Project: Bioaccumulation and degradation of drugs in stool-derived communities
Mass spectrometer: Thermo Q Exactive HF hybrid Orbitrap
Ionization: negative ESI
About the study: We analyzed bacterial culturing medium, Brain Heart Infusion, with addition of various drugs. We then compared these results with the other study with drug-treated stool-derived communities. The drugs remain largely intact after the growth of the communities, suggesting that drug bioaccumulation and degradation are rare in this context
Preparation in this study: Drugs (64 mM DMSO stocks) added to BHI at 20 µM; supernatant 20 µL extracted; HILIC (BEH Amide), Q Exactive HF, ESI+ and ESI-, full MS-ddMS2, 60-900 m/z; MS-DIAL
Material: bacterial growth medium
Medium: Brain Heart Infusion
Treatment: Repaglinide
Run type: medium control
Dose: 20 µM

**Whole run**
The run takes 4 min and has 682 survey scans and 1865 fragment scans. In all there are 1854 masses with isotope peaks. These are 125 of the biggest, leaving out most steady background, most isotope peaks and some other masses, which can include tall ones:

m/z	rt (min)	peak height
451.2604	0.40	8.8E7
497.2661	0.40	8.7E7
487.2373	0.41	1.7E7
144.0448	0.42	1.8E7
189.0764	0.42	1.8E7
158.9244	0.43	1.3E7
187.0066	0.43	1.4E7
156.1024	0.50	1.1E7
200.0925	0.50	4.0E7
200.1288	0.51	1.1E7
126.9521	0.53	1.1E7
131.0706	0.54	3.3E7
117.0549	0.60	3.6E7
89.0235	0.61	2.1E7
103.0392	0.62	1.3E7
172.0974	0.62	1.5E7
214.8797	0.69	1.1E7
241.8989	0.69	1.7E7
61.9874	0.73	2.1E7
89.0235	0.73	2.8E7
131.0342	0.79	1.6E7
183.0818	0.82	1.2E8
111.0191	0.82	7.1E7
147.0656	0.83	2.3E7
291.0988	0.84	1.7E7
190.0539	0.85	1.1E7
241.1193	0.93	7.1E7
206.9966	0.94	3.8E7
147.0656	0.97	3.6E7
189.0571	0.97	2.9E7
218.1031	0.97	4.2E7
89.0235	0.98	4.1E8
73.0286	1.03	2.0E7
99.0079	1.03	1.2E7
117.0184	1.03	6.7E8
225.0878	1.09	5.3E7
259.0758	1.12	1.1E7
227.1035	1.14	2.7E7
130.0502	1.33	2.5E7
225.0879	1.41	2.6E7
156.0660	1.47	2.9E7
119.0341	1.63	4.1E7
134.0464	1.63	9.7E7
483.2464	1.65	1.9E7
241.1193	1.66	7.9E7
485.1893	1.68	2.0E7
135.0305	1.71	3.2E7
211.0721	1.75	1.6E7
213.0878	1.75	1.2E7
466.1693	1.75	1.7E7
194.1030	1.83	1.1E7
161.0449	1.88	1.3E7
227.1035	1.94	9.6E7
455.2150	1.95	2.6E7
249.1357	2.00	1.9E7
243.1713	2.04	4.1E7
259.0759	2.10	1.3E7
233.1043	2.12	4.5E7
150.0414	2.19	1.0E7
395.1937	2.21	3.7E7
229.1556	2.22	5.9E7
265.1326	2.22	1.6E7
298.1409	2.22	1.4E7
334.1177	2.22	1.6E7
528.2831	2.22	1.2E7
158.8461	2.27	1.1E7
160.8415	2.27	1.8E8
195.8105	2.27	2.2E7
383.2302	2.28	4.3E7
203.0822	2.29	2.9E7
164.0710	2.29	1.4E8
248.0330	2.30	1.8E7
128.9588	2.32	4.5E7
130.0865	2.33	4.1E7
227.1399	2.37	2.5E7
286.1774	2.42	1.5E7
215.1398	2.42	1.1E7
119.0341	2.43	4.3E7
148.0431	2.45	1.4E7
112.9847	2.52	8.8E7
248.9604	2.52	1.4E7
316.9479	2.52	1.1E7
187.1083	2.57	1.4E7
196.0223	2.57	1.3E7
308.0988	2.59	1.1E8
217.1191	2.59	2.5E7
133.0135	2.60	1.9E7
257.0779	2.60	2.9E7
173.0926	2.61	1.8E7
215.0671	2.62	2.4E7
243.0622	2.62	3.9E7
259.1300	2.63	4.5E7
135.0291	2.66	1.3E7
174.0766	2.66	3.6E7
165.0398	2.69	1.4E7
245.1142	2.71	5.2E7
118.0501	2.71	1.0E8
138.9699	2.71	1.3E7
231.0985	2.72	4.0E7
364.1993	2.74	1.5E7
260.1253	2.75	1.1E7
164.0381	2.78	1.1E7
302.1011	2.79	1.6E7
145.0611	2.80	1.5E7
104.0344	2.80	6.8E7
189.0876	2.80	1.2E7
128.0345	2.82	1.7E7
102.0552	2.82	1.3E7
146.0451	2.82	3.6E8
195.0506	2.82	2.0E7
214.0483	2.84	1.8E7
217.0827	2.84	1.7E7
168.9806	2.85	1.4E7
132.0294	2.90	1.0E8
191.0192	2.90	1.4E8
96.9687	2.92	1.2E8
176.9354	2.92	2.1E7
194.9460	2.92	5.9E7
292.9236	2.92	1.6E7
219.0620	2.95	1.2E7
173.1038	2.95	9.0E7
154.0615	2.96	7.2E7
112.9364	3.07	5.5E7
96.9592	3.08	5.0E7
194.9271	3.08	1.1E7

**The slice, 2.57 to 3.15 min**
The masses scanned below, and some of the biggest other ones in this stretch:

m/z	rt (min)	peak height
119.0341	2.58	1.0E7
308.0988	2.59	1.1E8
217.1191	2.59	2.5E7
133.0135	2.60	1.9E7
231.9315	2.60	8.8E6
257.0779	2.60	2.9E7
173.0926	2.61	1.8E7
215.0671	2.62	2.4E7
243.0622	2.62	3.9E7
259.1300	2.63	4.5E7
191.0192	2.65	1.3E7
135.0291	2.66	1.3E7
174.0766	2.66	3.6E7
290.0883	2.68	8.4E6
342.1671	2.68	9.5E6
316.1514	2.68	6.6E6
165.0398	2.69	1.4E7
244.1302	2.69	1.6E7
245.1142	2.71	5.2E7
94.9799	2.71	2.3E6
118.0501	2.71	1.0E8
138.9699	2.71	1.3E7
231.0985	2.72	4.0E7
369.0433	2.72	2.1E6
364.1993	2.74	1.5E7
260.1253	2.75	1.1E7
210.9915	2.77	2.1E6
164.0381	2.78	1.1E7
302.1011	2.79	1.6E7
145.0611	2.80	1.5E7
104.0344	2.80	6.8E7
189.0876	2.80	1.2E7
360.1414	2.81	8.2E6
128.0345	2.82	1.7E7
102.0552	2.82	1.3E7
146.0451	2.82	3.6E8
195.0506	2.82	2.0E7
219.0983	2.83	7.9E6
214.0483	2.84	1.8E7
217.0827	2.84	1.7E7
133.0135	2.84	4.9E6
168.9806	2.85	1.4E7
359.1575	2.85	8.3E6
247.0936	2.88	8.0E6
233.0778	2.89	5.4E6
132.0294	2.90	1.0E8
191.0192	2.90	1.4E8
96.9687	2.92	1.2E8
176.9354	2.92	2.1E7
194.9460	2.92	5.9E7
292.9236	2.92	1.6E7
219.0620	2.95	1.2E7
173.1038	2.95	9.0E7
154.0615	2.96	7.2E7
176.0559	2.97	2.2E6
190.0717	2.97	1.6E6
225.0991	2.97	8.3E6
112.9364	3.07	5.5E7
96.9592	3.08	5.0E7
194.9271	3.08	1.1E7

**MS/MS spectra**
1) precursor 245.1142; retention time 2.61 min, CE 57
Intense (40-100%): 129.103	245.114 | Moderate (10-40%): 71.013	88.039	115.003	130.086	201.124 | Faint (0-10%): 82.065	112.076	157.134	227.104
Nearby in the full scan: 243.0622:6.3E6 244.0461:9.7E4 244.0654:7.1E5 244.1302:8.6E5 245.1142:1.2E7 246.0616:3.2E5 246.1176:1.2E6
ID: Composition C10H17N2O5-; not identified further. Likely class: Carboxylic acids and derivatives.
Peaks:
- 245.114: precursor
- 227.104: C10H15N2O4- (H2O lost)
- 201.124: C9H17N2O3- (CO2 lost)
- 157.134: C8H17N2O- (C2O4 lost)
- 130.086: C6H12NO2-
- 129.103: C6H13N2O-
- 115.003: C4H3O4-
- 112.076: C6H10NO-
- 88.039: C3H6NO2-
- 82.065: C5H8N-
- 71.013: C3H3O2-

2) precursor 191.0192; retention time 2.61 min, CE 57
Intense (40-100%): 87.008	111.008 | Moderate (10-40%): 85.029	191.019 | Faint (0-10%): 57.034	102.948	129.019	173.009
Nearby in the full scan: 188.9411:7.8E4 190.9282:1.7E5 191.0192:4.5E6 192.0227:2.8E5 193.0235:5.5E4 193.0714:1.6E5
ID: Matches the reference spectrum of Citric acid. Formula C6H8O7, ion [M-H]-, structure O=C(O)CC(O)(CC(=O)O)C(=O)O. Compound class: Carboxylic acids and derivatives.
Peaks:
- 191.019: precursor
- 173.009: C6H5O6- (H2O lost)
- 129.019: C5H5O4- (CH2O3 lost)
- 111.008: C5H3O3- (CH4O4 lost)
- 87.008: C3H3O3-
- 85.029: C4H5O2-
- 57.034: C3H5O-

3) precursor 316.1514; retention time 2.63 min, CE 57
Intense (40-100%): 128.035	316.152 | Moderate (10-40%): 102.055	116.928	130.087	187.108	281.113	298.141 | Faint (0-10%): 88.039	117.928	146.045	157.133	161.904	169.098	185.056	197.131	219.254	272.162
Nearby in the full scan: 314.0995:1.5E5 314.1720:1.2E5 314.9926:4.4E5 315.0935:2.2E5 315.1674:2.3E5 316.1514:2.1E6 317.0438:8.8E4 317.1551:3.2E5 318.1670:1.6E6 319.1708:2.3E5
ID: Likely formula C13H23N3O6 ([M-H]-, ion C13H22N3O6-).
Candidates for C13H23N3O6 [M-H]-, with the chance of each:
- Leu-Gly-Glu, CC(C)CC(N)C(=O)NCC(=O)NC(CCC(=O)O)C(=O)O 4%
- Gly-Ile-Glu, CCC(C)C(NC(=O)CN)C(=O)NC(CCC(=O)O)C(=O)O 4%
- Gly-Leu-Glu, CC(C)CC(NC(=O)CN)C(=O)NC(CCC(=O)O)C(=O)O 3%
- other 89%
Peaks:
- 316.152: precursor
- 298.141: C13H20N3O5- (H2O lost)
- 281.113: C13H17N2O5- (H2O + NH3 lost)
- 272.162: C12H22N3O4- (CO2 lost)
- 187.108: C8H15N2O3-
- 185.056: C7H9N2O4-
- 169.098: C8H13N2O2-
- 157.133: C8H17N2O-
- 146.045: C5H8NO4-
- 130.087: C6H12NO2-
- 128.035: C5H6NO3-
- 102.055: C4H8NO2-
- 88.039: C3H6NO2-

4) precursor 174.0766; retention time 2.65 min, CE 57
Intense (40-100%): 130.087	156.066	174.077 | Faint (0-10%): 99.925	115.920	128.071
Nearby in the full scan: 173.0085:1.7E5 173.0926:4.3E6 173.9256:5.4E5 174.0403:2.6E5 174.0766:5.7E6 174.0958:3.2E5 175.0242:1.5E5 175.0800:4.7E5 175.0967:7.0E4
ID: Composition C7H12NO4-; not identified further. Likely class: Carboxylic acids and derivatives.
Peaks:
- 174.077: precursor
- 156.066: C7H10NO3- (H2O lost)
- 130.087: C6H12NO2- (CO2 lost)

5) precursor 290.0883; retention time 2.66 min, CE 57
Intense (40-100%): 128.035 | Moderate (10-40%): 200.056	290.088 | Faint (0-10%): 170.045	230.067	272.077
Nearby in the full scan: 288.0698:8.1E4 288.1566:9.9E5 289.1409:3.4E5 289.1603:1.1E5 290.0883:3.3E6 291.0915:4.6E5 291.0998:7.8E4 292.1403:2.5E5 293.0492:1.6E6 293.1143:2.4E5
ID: Likely formula C11H17NO8 ([M-H]-, ion C11H16NO8-). Likely class: Carboxylic acids and derivatives.
Peaks:
- 290.088: precursor
- 230.067: C9H12NO6- (C2H4O2 lost)
- 200.056: C8H10NO5- (C3H6O3 lost)
- 170.045: C7H8NO4-
- 128.035: C5H6NO3-

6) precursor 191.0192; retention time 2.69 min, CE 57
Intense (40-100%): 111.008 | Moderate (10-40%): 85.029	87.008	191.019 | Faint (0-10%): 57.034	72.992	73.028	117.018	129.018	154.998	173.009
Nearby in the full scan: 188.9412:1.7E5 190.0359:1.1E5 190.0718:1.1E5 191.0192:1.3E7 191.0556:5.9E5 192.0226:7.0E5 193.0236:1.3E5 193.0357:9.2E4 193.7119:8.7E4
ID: Citric acid, C6H8O7, [M-H]-, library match (level 2). SMILES C(C(=O)O)C(O)(CC(=O)O)C(=O)O.
Peaks:
- 191.019: precursor
- 173.009: C6H5O6- (H2O lost)
- 129.018: C5H5O4- (CH2O3 lost)
- 111.008: C5H3O3- (CH4O4 lost)
- 87.008: C3H3O3-
- 85.029: C4H5O2-
- 57.034: C3H5O-

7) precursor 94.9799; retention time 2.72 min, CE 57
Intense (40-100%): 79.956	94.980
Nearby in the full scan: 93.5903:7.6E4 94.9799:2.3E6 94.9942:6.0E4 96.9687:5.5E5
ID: Composition CH3O3S-; not identified further. May be an in-source fragment.

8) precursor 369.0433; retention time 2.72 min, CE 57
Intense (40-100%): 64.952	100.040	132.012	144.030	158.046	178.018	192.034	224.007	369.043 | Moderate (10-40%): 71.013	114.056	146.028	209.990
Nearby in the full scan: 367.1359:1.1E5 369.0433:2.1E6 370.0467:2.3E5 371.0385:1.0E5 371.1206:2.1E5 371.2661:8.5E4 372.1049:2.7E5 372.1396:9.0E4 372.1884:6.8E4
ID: No formula scored well. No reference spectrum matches.

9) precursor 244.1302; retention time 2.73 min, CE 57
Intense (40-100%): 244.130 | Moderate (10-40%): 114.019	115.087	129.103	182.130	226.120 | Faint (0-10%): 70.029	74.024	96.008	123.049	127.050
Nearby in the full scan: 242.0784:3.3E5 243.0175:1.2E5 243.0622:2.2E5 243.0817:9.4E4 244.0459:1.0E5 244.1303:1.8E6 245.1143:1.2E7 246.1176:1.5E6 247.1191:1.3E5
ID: Composition C10H18N3O4-; not identified further. Likely class: Carboxylic acids and derivatives.
Peaks:
- 244.130: precursor
- 226.120: C10H16N3O3- (H2O lost)
- 182.130: C9H16N3O- (CH2O3 lost)
- 129.103: C6H13N2O-
- 127.050: C5H7N2O2-
- 115.087: C5H11N2O-
- 114.019: C4H4NO3-
- 96.008: C4H2NO2-
- 74.024: C2H4NO2-
- 70.029: C3H4NO-

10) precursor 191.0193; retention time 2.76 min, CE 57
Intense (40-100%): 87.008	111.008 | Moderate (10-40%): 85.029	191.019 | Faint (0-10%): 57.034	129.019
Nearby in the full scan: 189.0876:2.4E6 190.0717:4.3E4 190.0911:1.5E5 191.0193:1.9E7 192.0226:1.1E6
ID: C6H8O7, seen as [M-H]-. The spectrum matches Citric acid, O=C(O)CC(O)(CC(=O)O)C(=O)O (MSI level 2). (Organic acids and derivatives > Carboxylic acids and derivatives).
Peaks:
- 191.019: precursor
- 129.019: C5H5O4- (CH2O3 lost)
- 111.008: C5H3O3- (CH4O4 lost)
- 87.008: C3H3O3-
- 85.029: C4H5O2-
- 57.034: C3H5O-

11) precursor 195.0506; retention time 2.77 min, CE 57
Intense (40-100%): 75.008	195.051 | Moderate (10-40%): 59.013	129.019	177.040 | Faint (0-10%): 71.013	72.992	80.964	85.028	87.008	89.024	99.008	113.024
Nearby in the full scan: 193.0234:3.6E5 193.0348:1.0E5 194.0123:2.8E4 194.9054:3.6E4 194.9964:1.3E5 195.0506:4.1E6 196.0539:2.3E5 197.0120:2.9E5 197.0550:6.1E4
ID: Tentative: Gluconic acid (C6H12O7, [M-H]-), O=C(O)C(O)C(O)C(O)C(O)CO, or a close isomer. Compound class: Organic oxygen compounds / Organooxygen compounds.
Peaks:
- 195.051: precursor
- 177.040: C6H9O6- (H2O lost)
- 129.019: C5H5O4-
- 99.008: C4H3O3-
- 89.024: C3H5O3-
- 87.008: C3H3O3-
- 85.028: C4H5O2-
- 75.008: C2H3O3-
- 72.992: C2HO3-
- 71.013: C3H3O2-
- 59.013: C2H3O2-

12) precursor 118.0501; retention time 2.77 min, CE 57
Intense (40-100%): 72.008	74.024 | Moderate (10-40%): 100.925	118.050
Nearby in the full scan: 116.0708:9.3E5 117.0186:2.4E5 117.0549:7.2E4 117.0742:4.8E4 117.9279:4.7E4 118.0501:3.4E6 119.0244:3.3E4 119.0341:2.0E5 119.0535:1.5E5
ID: threonine, CC(O)C(N)C(=O)O; C4H9NO3, [M-H]-. No standard was run. Likely class: Carboxylic acids and derivatives.
Candidates for C4H9NO3 [M-H]-, with the chance of each:
- threonine, CC(O)C(N)C(=O)O 93%
- other 7%
Peaks:
- 118.050: precursor
- 74.024: C2H4NO2- glycinate
- 72.008: C2H2NO2- (C2H6O lost)

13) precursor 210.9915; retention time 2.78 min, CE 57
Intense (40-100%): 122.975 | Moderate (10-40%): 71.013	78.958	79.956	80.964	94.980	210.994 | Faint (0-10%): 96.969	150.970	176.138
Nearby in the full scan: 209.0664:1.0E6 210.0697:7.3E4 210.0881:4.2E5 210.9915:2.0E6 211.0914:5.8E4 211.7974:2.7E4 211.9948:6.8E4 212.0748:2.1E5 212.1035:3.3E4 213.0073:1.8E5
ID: Likely formula C5H8O7S ([M-H]-, ion C5H7O7S-).
Peaks:
- 150.970: C3H3O5S- (C2H4O2 lost)
- 122.975: C2H3O4S- (C3H4O3 lost)
- 94.980: CH3O3S-
- 80.964: HO3S-
- 71.013: C3H3O2-

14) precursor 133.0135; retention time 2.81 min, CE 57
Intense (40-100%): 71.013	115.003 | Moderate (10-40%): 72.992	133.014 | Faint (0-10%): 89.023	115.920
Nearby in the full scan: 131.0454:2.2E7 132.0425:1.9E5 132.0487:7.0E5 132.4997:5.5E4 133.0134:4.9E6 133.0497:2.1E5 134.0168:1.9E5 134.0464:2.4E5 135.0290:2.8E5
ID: Composition C4H5O5-; not identified further.
Peaks:
- 133.014: precursor
- 115.003: C4H3O4- (H2O lost)
- 89.023: C3H5O3- (CO2 lost)
- 72.992: C2HO3- (C2H4O2 lost)
- 71.013: C3H3O2- (CH2O3 lost)

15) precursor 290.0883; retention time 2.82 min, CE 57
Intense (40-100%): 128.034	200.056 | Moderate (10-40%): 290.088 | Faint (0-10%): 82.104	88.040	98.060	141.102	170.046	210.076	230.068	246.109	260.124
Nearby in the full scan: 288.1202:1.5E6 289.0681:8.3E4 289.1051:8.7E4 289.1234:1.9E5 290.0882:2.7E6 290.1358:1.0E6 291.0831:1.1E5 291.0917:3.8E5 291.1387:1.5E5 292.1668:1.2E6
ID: Likely formula C11H17NO8 ([M-H]-, ion C11H16NO8-). Likely class: Carboxylic acids and derivatives.
Peaks:
- 290.088: precursor
- 210.076: C10H12NO4- (CH4O4 lost)
- 200.056: C8H10NO5- (C3H6O3 lost)
- 170.046: C7H8NO4-
- 128.034: C5H6NO3-
- 88.040: C3H6NO2-

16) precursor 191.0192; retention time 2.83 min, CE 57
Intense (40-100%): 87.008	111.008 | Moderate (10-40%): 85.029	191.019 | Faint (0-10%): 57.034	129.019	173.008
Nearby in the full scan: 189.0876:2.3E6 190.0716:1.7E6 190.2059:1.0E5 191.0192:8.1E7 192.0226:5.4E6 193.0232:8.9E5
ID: C6H8O7, seen as [M-H]-. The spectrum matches Citric acid, O=C(O)CC(O)(CC(=O)O)C(=O)O (MSI level 2).
Peaks:
- 191.019: precursor
- 173.008: C6H5O6- (H2O lost)
- 129.019: C5H5O4- (CH2O3 lost)
- 111.008: C5H3O3- (CH4O4 lost)
- 87.008: C3H3O3-
- 85.029: C4H5O2-
- 57.034: C3H5O-

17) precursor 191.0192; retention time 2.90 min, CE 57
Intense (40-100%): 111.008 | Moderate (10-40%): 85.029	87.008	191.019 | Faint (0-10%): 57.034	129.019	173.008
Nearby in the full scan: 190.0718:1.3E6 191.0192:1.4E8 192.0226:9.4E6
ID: C6H8O7, seen as [M-H]-. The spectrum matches Citric acid, C(=O)(O)CC(O)(CC(=O)O)C(=O)O (MSI level 2). (Organic acids and derivatives / Carboxylic acids and derivatives).
Peaks:
- 191.019: precursor
- 173.008: C6H5O6- (H2O lost)
- 129.019: C5H5O4- (CH2O3 lost)
- 111.008: C5H3O3- (CH4O4 lost)
- 87.008: C3H3O3-
- 85.029: C4H5O2-
- 57.034: C3H5O-

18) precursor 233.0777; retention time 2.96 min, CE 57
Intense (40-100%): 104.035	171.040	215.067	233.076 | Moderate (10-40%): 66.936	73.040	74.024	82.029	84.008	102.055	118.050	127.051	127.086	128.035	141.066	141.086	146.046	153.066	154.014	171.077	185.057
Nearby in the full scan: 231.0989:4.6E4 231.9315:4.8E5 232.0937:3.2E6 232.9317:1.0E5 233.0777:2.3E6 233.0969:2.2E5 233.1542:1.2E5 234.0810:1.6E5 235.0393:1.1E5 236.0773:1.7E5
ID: Likely formula C8H14N2O6 ([M-H]-, ion C8H13N2O6-). Likely class: Carboxylic acids and derivatives.
Candidates for C8H14N2O6 [M-H]-, with the chance of each:
- aspartylthreonine, CC(O)C(NC(=O)C(N)CC(=O)O)C(=O)O 35%
- H-glu-ser-oh, NC(CCC(=O)O)C(=O)NC(CO)C(=O)O 4%
- beta-aspartyl-threonine, CC(O)C(NC(=O)CC(N)C(=O)O)C(=O)O 3%
- other 58%
Peaks:
- 233.076: precursor
- 215.067: C8H11N2O5- (H2O lost)
- 185.057: C7H9N2O4- (CH4O2 lost)
- 171.077: C7H11N2O3- (CH2O3 lost)
- 171.040: C6H7N2O4- (C2H6O2 lost)
- 154.014: C6H4NO4-
- 153.066: C7H9N2O2- (CH4O4 lost)
- 146.046: C5H8NO4- (C3H5NO2 lost)
- 141.066: C6H9N2O2- (C2H4O4 lost)
- 128.035: C5H6NO3-
- 127.086: C6H11N2O-
- 127.051: C5H7N2O2-
- 118.050: C4H8NO3-
- 104.035: C3H6NO3-
- 102.055: C4H8NO2-
- 84.008: C3H2NO2-
- 82.029: C4H4NO-
- 74.024: C2H4NO2-
- 73.040: C2H5N2O-

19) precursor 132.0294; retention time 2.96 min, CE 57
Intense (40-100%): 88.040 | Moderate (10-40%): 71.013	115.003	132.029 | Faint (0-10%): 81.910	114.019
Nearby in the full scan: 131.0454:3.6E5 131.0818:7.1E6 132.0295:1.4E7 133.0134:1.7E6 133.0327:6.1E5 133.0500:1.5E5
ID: Composition C4H6NO4-; not identified further. Likely class: Carboxylic acids and derivatives. May be an in-source fragment.
Peaks:
- 132.029: precursor
- 115.003: C4H3O4- (NH3 lost)
- 114.019: C4H4NO3- (H2O lost)
- 88.040: C3H6NO2- (CO2 lost)
- 71.013: C3H3O2- (CH3NO2 lost)

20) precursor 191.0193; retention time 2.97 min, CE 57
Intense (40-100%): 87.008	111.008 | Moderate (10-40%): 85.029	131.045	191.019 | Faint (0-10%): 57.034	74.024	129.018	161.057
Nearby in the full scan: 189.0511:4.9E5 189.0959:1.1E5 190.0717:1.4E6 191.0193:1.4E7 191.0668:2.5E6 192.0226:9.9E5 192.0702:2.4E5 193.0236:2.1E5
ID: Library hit: Citric acid; C6H8O7; [M-H]-; O=C(O)CC(O)(CC(=O)O)C(=O)O.
Peaks:
- 191.019: precursor
- 129.018: C5H5O4- (CH2O3 lost)
- 111.008: C5H3O3- (CH4O4 lost)
- 87.008: C3H3O3-
- 85.029: C4H5O2-
- 57.034: C3H5O-

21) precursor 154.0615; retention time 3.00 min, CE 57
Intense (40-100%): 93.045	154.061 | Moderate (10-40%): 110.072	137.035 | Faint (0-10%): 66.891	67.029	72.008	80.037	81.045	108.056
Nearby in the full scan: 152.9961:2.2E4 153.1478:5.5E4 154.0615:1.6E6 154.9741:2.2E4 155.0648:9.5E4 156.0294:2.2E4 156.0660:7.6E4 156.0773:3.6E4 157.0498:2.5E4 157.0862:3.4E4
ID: [M-H]-, C6H9N3O2, NC(Cc1cnc[nH]1)C(=O)O, histidine [level 2].
Peaks:
- 154.061: precursor
- 137.035: C6H5N2O2- (NH3 lost)
- 110.072: C5H8N3- (CO2 lost)
- 108.056: C5H6N3- (CH2O2 lost)
- 93.045: C5H5N2- (CH3NO2 lost)
- 81.045: C4H5N2- from *Cc1cnc[nH]1
- 72.008: C2H2NO2- (C4H6N2 lost)
- 67.029: C3H3N2- (C3H5NO2 lost)

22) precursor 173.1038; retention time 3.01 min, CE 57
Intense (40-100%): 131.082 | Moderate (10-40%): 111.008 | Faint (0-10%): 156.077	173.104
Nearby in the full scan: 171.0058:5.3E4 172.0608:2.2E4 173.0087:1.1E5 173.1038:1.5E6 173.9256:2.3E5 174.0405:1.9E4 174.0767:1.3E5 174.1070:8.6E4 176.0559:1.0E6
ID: Composition C6H13N4O2-; not identified further. Likely class: Carboxylic acids and derivatives.
Peaks:
- 173.104: precursor
- 156.077: C6H10N3O2- (NH3 lost)
- 131.082: C5H11N2O2- (CH2N2 lost)

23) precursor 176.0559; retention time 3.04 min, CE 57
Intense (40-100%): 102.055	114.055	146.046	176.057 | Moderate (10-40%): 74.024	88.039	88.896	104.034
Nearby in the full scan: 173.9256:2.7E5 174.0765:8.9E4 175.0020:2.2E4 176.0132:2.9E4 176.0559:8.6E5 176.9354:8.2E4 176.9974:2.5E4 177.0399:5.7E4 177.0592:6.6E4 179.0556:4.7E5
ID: Likely formula C6H11NO5 ([M-H]-, ion C6H10NO5-). Likely class: Carboxylic acids and derivatives.
Candidates for C6H11NO5 [M-H]-, with the chance of each:
- 3-hydroxy-2-[[(2S)-2-hydroxypropanoyl]amino]propanoic acid, CC(O)C(=O)NC(CO)C(=O)O (in silico) 15%
- CC(NC(CO)C(=O)O)C(=O)O (in silico) 4%
- 2-(carboxymethylamino)-3-hydroxybutanoic acid, CC(O)C(NCC(=O)O)C(=O)O 4%
- other 77%
Peaks:
- 176.057: precursor
- 146.046: C5H8NO4- (CH2O lost)
- 114.055: C5H8NO2- (CH2O3 lost)
- 104.034: C3H6NO3- (C3H4O2 lost)
- 102.055: C4H8NO2- (C2H2O3 lost)
- 88.039: C3H6NO2- (C3H4O3 lost)
- 74.024: C2H4NO2-

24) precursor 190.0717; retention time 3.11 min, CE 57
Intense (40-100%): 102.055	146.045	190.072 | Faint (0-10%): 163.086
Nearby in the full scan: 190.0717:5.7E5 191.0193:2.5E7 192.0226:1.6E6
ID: Composition C7H12NO5-; not identified further. Likely class: Carboxylic acids and derivatives.
Peaks:
- 190.072: precursor
- 146.045: C5H8NO4- (C2H4O lost)
- 102.055: C4H8NO2- (C3H4O3 lost)

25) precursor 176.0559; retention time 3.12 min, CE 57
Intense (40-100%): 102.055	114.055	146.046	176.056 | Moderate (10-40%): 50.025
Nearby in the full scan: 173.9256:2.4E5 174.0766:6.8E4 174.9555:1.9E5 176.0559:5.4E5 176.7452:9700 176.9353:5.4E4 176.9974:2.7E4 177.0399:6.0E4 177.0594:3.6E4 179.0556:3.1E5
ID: Composition C6H10NO5-; not identified further. Likely class: Carboxylic acids and derivatives.
Peaks:
- 176.056: precursor
- 146.046: C5H8NO4- (CH2O lost)
- 114.055: C5H8NO2- (CH2O3 lost)
- 102.055: C4H8NO2- (C2H2O3 lost)

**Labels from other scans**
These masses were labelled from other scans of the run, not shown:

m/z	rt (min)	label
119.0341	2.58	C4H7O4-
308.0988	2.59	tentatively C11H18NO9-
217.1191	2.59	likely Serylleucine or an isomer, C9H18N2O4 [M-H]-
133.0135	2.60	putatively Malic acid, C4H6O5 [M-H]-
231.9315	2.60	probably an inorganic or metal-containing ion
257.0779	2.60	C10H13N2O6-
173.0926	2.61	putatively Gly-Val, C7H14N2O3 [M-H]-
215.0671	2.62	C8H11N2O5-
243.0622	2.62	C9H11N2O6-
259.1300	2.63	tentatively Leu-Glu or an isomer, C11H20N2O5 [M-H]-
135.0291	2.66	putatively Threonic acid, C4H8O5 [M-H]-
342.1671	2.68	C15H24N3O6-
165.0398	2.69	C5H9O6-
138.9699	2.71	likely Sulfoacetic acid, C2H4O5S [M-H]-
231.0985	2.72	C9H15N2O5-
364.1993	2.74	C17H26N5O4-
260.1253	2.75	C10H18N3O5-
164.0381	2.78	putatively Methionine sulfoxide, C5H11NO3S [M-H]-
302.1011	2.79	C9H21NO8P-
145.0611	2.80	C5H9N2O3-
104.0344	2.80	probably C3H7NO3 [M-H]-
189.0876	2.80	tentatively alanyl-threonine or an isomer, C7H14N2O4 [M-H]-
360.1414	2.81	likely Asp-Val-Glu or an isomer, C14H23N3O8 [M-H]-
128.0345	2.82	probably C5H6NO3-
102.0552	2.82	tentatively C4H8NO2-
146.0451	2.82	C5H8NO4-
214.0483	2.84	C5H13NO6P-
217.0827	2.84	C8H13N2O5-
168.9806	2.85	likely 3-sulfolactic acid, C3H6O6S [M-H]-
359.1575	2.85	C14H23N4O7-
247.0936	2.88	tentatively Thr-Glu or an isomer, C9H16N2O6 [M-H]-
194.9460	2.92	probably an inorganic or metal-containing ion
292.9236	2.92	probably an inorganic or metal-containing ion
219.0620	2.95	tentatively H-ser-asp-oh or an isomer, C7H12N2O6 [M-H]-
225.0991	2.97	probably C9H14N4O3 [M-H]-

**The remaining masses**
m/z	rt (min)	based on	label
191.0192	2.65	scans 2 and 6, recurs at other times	putatively Citric acid, C6H8O7 [M-H]- (perhaps background, or a peak's tail)
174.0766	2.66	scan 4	C7H12NO4-
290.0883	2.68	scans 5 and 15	probably C11H17NO8 [M-H]-
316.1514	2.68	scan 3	probably C13H23N3O6 [M-H]-
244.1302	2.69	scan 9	C10H18N3O4-
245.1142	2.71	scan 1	C10H17N2O5-
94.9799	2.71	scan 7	probably CH3O3S-
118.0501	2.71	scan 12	threonine, C4H9NO3 [M-H]-
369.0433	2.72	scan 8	unlabelled
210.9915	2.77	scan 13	probably C5H8O7S [M-H]-
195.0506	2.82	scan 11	tentatively Gluconic acid or an isomer, C6H12O7 [M-H]-
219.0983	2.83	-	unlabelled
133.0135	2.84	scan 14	C4H5O5-
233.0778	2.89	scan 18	probably C8H14N2O6 [M-H]-
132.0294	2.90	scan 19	C4H6NO4-
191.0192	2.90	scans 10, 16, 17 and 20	putatively Citric acid, C6H8O7 [M-H]-
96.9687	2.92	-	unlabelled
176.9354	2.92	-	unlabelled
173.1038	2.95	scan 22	C6H13N4O2-
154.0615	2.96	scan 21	putatively histidine, C6H9N3O2 [M-H]-
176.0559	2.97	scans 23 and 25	probably C6H11NO5 [M-H]-
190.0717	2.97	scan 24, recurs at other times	C7H12NO5- (perhaps background, or a peak's tail)
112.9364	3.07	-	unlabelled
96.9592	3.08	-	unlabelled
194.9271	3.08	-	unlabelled